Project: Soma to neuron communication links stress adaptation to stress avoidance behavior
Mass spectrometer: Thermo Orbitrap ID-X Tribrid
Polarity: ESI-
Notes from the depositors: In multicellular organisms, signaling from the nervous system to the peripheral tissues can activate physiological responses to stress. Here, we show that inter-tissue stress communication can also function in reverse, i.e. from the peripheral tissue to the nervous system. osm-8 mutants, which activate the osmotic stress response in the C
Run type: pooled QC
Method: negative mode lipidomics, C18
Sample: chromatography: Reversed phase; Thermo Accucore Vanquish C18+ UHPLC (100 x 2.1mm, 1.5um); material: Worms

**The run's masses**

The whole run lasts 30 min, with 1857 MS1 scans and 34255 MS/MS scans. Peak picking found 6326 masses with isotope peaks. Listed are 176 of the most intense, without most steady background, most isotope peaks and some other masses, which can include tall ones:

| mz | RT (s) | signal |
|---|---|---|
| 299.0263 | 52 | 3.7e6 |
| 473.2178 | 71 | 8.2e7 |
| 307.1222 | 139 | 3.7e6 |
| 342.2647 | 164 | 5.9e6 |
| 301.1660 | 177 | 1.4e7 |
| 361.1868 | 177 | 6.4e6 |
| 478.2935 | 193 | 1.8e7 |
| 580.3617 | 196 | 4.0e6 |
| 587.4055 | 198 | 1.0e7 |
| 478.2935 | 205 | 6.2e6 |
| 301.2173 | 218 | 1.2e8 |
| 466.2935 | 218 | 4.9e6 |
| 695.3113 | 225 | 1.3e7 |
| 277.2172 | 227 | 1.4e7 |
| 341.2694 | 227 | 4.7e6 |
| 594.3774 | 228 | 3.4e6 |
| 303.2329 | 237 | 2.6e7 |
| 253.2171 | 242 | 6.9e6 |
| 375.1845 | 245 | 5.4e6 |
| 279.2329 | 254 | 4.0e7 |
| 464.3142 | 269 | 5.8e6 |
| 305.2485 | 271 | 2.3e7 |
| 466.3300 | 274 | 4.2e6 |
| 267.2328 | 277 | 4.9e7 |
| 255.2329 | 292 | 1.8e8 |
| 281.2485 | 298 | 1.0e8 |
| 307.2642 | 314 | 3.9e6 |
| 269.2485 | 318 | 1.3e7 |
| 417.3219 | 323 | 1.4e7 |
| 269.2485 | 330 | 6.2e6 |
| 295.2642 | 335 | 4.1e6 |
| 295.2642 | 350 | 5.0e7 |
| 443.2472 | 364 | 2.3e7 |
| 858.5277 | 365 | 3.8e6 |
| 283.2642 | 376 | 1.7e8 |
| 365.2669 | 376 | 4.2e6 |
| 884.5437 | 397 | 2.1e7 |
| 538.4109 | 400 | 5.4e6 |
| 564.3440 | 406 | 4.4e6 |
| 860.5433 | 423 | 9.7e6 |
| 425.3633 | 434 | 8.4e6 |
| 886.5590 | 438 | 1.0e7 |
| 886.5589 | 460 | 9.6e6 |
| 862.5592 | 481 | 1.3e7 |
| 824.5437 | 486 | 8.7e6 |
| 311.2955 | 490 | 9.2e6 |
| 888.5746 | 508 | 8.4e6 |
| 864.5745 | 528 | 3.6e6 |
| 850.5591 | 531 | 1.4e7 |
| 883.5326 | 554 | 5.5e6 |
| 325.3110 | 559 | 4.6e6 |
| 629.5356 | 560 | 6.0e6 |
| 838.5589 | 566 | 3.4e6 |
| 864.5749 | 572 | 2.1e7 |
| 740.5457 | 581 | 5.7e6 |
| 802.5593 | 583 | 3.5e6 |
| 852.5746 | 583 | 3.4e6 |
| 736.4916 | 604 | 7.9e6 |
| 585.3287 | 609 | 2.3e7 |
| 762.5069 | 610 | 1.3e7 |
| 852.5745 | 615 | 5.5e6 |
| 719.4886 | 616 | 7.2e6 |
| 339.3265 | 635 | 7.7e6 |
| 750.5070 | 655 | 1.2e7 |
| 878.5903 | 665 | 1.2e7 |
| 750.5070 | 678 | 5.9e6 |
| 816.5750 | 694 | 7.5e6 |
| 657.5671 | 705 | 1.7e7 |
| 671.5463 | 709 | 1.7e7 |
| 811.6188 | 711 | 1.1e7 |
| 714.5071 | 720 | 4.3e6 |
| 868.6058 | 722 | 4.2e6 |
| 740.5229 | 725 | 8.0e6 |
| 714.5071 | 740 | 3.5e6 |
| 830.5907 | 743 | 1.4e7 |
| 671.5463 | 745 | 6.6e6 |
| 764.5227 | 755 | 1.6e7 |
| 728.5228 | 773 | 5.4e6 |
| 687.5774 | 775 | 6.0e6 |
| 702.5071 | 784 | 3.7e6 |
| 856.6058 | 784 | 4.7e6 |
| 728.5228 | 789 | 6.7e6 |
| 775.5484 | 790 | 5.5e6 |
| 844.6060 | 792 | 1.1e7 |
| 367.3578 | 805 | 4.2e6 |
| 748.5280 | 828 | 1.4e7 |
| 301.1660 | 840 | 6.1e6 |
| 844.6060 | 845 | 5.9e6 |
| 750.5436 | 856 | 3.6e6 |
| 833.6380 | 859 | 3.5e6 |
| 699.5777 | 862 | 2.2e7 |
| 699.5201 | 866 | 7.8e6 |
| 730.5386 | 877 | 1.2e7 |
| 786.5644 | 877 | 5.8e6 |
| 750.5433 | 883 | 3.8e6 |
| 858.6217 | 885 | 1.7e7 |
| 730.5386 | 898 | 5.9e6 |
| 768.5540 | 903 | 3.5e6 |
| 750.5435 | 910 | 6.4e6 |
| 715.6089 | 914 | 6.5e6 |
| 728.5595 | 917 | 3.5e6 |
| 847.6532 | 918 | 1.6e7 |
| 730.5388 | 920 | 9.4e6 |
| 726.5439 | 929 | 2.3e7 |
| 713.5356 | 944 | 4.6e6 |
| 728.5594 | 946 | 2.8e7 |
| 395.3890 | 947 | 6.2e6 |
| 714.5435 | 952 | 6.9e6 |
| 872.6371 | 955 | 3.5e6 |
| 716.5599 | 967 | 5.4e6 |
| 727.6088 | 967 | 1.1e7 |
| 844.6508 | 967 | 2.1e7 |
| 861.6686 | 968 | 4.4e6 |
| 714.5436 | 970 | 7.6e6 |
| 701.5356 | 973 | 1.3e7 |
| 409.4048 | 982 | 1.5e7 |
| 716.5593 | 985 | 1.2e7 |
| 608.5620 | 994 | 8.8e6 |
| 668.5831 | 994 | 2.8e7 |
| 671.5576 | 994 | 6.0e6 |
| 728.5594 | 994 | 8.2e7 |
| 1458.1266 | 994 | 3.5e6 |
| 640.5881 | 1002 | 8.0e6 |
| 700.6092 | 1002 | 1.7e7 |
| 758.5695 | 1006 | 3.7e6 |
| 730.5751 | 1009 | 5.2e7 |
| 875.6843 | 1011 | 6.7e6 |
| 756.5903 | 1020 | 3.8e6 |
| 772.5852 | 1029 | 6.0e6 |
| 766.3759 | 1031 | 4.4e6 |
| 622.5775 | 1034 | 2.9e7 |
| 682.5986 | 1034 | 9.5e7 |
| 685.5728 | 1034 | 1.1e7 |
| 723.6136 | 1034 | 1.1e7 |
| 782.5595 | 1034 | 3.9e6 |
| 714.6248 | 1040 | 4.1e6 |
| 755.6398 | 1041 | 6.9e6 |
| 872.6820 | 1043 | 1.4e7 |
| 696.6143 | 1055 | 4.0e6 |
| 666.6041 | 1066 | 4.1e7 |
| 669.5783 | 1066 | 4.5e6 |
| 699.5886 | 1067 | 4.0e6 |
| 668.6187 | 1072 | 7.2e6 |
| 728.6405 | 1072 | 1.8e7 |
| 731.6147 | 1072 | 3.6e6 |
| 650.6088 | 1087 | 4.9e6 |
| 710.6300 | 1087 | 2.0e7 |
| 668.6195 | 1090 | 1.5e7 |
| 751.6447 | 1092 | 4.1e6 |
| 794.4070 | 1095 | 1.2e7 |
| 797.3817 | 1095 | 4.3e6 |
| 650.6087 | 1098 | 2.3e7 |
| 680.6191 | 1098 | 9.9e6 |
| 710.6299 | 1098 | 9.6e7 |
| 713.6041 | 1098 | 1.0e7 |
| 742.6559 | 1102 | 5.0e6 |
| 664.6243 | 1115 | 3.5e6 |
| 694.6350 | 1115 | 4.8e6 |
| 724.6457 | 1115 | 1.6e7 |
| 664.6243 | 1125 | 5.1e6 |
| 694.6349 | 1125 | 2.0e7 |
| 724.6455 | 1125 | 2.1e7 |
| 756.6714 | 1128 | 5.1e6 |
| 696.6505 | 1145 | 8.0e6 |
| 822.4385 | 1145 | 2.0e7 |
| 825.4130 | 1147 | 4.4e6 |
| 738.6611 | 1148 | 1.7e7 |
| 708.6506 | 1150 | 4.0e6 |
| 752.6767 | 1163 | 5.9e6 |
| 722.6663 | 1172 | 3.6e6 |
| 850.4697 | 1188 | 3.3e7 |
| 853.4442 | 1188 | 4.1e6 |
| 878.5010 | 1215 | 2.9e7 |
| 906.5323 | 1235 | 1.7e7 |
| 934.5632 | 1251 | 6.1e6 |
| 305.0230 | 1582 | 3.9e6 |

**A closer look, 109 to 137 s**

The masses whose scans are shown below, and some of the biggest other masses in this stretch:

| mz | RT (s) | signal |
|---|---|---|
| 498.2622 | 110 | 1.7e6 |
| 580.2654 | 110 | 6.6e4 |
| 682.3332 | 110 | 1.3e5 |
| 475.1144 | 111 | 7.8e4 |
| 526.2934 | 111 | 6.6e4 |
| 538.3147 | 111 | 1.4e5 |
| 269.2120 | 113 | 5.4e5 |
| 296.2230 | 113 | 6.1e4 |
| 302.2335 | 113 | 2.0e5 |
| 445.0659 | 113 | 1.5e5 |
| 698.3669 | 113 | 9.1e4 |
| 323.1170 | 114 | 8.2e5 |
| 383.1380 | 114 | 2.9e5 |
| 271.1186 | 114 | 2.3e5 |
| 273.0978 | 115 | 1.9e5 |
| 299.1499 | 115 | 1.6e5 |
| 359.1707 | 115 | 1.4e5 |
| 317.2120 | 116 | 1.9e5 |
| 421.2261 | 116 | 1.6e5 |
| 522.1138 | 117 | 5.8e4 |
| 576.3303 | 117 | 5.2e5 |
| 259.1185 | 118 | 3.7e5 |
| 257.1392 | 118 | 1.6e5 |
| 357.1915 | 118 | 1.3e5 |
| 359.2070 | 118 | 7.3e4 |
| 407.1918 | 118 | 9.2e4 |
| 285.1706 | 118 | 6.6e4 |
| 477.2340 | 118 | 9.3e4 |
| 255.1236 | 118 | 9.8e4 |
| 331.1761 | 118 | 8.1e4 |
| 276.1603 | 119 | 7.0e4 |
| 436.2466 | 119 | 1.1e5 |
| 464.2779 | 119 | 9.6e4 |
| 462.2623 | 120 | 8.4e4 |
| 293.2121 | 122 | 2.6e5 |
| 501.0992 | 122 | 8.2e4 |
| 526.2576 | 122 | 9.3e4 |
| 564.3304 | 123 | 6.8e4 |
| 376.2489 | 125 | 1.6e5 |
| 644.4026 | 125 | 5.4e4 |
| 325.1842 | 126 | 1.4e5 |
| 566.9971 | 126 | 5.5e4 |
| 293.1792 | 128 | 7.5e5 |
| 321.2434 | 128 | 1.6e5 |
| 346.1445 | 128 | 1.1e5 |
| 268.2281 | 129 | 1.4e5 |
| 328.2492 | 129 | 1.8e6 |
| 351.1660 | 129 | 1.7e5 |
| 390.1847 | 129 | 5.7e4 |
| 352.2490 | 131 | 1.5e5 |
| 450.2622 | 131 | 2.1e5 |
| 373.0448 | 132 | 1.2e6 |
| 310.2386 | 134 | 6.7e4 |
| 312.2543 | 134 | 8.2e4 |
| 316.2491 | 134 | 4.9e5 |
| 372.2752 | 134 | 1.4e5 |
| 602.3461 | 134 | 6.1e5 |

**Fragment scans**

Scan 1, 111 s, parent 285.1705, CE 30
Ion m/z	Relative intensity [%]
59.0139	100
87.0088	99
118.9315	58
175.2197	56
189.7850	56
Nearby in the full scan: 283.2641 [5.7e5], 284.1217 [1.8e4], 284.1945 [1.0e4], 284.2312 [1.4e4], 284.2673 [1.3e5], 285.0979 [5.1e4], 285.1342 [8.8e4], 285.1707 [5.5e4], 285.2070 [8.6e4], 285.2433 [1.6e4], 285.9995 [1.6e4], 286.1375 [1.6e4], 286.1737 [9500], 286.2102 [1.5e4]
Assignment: The ion is C15H25O5-.

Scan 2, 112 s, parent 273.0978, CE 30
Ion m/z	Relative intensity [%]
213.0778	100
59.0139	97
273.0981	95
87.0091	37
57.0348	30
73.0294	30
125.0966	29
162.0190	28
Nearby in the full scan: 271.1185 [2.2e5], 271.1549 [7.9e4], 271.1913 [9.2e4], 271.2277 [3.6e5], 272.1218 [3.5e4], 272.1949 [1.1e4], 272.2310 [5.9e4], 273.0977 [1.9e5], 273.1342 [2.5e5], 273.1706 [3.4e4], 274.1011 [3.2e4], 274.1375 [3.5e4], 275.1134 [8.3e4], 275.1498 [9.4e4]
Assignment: The ion is C12H17O7-.

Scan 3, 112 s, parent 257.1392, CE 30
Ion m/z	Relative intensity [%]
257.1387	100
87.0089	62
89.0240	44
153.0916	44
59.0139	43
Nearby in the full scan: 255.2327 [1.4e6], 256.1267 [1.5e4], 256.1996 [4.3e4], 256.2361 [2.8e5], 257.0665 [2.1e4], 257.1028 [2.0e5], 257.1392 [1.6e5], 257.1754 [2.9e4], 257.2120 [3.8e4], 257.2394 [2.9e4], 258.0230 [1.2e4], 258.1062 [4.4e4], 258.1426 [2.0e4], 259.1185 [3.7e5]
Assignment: The ion is C13H21O5-.

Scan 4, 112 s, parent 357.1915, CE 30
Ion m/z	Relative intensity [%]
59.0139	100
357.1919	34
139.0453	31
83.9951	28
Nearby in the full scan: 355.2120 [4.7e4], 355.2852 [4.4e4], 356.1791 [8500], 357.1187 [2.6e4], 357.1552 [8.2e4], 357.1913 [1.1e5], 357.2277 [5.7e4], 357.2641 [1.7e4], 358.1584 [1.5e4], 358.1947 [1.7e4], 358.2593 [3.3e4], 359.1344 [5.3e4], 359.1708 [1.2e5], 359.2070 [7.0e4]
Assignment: The ion is C18H29O7-.

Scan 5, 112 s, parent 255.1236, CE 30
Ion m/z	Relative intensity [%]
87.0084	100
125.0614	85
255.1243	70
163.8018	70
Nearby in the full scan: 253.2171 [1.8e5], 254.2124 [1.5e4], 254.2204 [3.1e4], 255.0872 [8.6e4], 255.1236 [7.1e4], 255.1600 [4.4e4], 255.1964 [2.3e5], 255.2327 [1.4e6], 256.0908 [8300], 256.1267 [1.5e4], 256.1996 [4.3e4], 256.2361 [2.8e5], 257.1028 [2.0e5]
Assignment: The ion is C13H19O5-.
Chance of each structure for C12H18O3 [M+HCOO]-:
CC1C(=O)CCC2(C)C(=O)CCCC12O 0.18
something else 0.82

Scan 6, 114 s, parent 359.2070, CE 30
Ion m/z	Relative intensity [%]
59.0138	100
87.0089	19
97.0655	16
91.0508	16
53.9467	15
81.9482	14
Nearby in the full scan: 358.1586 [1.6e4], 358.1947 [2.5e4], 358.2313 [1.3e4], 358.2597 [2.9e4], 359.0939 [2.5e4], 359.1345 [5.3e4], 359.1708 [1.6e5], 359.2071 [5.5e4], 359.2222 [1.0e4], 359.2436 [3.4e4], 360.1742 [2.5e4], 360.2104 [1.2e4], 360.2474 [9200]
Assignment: The ion is C18H31O7-.

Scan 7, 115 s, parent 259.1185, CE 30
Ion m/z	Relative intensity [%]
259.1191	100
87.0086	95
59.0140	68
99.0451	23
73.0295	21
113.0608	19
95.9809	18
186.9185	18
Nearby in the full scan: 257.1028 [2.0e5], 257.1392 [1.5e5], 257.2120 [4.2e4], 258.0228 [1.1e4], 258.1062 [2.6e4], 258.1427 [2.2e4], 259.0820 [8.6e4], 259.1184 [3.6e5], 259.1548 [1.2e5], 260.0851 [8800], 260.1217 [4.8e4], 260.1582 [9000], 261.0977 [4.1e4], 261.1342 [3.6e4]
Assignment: The ion is C12H19O6-.

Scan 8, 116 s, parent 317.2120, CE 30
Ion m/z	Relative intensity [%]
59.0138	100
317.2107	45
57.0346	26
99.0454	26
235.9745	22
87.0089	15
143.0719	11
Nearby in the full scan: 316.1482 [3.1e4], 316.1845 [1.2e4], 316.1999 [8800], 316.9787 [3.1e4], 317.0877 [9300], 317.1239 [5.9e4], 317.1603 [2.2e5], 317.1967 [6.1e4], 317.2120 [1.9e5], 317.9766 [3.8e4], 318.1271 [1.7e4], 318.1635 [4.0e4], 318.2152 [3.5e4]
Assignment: Best ion formula, uncertain: C20H29O3-. The spectrum may be mixed.

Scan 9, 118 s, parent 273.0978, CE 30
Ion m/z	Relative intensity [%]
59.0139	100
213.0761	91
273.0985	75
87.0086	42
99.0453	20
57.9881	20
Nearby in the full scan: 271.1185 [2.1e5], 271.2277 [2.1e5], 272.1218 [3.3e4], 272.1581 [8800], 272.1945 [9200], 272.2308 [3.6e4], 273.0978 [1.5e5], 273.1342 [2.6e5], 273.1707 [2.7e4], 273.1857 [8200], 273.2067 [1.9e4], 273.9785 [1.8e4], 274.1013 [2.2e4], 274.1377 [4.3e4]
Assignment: The ion is C12H17O7-.

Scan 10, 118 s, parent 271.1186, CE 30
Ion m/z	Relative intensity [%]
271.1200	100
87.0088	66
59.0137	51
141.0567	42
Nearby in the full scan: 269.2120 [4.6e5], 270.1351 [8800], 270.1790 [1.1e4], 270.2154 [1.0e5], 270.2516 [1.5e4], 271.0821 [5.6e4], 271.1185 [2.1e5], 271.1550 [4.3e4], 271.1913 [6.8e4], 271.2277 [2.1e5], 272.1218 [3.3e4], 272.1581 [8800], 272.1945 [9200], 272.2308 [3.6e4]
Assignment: Best ion formula, uncertain: C13H19O6-. The spectrum may be mixed.

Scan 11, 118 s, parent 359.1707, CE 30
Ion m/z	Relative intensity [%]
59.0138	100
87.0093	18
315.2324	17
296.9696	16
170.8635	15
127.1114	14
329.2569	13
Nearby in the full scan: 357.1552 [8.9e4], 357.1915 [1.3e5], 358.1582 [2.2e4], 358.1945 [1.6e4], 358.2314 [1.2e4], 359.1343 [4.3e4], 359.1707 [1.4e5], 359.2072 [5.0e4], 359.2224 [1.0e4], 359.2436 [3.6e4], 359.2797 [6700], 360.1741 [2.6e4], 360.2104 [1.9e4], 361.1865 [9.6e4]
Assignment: The ion is C17H27O8-. A better scan would help confirm this. The spectrum may be mixed.

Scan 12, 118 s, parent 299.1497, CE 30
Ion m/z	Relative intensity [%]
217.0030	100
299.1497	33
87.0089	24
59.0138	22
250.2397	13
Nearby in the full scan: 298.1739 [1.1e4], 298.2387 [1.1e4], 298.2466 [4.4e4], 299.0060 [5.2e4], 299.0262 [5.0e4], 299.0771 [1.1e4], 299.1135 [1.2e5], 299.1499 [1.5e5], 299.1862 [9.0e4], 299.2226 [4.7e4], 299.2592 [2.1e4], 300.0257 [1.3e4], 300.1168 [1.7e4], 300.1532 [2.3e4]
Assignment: Best ion formula, uncertain: C15H23O6-. Another ion of the same compound would help confirm this. The spectrum may be mixed.

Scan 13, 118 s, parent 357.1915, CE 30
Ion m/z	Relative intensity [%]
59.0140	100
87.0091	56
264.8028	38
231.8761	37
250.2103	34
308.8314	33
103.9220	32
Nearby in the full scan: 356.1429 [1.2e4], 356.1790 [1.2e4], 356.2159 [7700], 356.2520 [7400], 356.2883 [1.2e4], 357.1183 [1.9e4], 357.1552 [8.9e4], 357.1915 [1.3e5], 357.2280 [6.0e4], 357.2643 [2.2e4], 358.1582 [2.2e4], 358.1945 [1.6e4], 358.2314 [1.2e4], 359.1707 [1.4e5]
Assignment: Best ion formula, uncertain: C18H29O7-. Much of the strong signal is not assigned to this ion. The spectrum may be mixed.

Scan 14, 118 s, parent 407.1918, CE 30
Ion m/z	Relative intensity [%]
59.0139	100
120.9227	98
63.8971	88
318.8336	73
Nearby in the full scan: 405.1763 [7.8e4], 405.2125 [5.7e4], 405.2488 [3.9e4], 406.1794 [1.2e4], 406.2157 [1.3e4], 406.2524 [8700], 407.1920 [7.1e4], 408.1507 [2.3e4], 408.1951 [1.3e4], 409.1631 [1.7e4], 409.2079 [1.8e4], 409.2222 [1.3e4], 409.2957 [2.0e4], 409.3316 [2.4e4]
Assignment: The ion is C18H31O10-. Much of the strong signal is not assigned to this ion.

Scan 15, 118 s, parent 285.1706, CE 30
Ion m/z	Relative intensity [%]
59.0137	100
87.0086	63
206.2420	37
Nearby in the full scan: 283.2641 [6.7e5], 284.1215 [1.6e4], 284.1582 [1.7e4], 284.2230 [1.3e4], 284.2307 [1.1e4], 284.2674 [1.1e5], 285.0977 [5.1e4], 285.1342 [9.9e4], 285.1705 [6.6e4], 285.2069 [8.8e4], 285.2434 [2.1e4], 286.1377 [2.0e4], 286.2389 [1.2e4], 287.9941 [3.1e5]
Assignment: The ion is C15H25O5-.

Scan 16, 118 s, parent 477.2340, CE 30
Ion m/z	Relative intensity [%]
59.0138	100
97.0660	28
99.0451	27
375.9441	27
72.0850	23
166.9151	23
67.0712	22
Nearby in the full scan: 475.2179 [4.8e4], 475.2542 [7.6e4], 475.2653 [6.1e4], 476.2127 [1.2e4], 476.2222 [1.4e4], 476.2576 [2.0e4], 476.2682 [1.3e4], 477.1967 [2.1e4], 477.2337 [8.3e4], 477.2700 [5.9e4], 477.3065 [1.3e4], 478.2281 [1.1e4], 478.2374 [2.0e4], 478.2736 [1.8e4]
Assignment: Best ion formula, uncertain: C22H37O11-. The spectrum may be mixed.

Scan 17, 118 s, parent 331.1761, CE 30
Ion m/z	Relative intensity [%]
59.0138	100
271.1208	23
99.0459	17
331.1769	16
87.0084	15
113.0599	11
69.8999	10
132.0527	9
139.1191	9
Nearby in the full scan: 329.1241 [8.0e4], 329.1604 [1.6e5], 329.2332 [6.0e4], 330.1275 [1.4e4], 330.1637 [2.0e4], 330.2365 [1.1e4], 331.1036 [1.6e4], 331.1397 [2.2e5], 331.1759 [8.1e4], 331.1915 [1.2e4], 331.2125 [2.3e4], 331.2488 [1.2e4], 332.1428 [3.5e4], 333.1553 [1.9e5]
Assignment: The ion is C16H27O7-.

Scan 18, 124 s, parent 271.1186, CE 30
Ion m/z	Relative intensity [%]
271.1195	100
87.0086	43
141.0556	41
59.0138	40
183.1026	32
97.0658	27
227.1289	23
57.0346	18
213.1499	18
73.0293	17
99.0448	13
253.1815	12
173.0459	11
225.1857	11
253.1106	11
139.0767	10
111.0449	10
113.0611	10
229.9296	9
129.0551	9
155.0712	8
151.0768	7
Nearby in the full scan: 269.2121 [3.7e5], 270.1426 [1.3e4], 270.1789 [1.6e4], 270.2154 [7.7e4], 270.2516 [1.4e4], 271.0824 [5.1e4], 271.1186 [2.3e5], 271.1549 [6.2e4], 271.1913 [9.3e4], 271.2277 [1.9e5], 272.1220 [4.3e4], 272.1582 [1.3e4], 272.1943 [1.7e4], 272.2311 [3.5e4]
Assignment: The ion is C13H19O6-.

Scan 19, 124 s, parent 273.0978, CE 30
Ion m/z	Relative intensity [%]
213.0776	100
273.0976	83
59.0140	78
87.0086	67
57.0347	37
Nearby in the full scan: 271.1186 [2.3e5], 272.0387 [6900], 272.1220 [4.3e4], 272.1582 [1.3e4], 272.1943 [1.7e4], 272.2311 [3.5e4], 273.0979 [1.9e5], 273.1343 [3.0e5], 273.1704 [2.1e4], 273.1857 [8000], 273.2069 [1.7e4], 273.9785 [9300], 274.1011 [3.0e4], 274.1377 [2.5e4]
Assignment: The ion is C12H17O7-.

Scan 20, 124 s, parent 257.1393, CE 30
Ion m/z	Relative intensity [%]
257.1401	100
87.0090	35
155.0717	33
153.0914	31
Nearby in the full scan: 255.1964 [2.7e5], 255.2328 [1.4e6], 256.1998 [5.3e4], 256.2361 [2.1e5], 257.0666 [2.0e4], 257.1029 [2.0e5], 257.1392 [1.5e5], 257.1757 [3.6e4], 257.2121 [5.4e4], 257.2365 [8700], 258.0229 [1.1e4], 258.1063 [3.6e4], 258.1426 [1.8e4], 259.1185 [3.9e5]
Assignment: The ion is C13H21O5-.

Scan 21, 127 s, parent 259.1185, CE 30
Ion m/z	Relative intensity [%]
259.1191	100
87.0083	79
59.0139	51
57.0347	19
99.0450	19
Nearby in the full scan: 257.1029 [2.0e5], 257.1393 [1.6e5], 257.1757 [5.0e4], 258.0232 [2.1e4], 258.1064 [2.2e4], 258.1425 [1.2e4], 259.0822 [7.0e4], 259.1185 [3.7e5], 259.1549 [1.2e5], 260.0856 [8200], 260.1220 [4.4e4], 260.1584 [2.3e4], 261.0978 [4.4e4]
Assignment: The ion is C12H19O6-.

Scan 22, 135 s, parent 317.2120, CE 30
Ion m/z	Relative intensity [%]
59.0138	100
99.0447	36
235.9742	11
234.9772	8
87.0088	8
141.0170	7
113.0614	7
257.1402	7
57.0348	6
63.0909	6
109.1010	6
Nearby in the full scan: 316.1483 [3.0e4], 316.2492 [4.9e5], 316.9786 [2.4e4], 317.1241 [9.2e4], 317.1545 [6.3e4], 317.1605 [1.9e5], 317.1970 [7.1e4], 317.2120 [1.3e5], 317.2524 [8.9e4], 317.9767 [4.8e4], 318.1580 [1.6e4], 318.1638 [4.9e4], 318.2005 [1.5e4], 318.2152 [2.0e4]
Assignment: Best ion formula, uncertain: C20H29O3-. The spectrum may be mixed.

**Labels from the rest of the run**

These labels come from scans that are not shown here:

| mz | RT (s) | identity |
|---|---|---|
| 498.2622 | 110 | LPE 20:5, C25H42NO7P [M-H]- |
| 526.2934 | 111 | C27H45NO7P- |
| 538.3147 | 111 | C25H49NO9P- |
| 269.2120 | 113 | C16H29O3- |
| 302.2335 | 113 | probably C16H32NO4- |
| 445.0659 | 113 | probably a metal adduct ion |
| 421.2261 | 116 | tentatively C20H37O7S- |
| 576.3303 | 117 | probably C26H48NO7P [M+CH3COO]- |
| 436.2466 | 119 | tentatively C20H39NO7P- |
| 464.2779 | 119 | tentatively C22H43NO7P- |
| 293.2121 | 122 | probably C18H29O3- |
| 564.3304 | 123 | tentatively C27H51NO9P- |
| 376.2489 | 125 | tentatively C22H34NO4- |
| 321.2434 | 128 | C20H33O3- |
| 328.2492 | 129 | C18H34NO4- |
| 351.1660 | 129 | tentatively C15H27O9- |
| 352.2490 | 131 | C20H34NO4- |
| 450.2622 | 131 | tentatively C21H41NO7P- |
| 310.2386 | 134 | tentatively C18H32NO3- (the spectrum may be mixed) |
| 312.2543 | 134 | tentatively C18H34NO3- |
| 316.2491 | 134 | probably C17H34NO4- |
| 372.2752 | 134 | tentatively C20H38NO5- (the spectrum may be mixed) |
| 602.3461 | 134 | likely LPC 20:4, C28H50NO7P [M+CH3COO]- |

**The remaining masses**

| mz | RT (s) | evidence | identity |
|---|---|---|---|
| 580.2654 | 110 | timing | probably [M-H+CH3COONa]- of the molecule that gives 498.2622 (LPE 20:5) |
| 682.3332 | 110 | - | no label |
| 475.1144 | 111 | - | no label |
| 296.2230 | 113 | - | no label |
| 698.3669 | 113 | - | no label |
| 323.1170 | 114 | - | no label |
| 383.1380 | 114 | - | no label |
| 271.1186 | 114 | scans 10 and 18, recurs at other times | tentatively C13H19O6- (the spectrum may be mixed) (perhaps background, or a peak's tail) |
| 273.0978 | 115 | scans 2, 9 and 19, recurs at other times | C12H17O7- (perhaps background, or a peak's tail) |
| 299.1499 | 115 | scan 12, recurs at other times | tentatively C15H23O6- (the spectrum may be mixed) (perhaps background, or a peak's tail) |
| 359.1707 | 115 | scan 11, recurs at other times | probably C17H27O8- (the spectrum may be mixed) (perhaps background, or a peak's tail) |
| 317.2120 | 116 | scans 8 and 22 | tentatively C20H29O3- (the spectrum may be mixed) |
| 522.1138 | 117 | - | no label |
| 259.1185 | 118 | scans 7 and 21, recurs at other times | C12H19O6- (perhaps background, or a peak's tail) |
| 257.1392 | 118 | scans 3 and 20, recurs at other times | C13H21O5- (perhaps background, or a peak's tail) |
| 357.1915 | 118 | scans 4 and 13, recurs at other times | C18H29O7- (perhaps background, or a peak's tail) |
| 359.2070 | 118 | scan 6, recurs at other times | C18H31O7- (perhaps background, or a peak's tail) |
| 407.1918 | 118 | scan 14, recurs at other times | probably C18H31O10- (the spectrum may be mixed) (perhaps background, or a peak's tail) |
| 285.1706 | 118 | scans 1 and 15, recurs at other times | C15H25O5- (perhaps background, or a peak's tail) |
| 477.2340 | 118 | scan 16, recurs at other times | tentatively C22H37O11- (the spectrum may be mixed) (perhaps background, or a peak's tail) |
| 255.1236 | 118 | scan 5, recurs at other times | C13H19O5- (perhaps background, or a peak's tail) |
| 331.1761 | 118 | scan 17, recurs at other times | C16H27O7- (perhaps background, or a peak's tail) |
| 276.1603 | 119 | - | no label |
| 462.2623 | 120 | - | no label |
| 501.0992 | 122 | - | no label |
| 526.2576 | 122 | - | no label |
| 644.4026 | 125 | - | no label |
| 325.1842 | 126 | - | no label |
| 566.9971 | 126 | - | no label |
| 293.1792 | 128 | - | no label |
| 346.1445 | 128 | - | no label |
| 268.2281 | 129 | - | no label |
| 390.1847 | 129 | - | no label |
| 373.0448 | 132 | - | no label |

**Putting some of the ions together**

- At 110 s, 2 masses probably come from one molecule, LPE 20:5 (C25H42NO7P): 498.2622 [M-H]- and 580.2654 [M-H+CH3COONa]-.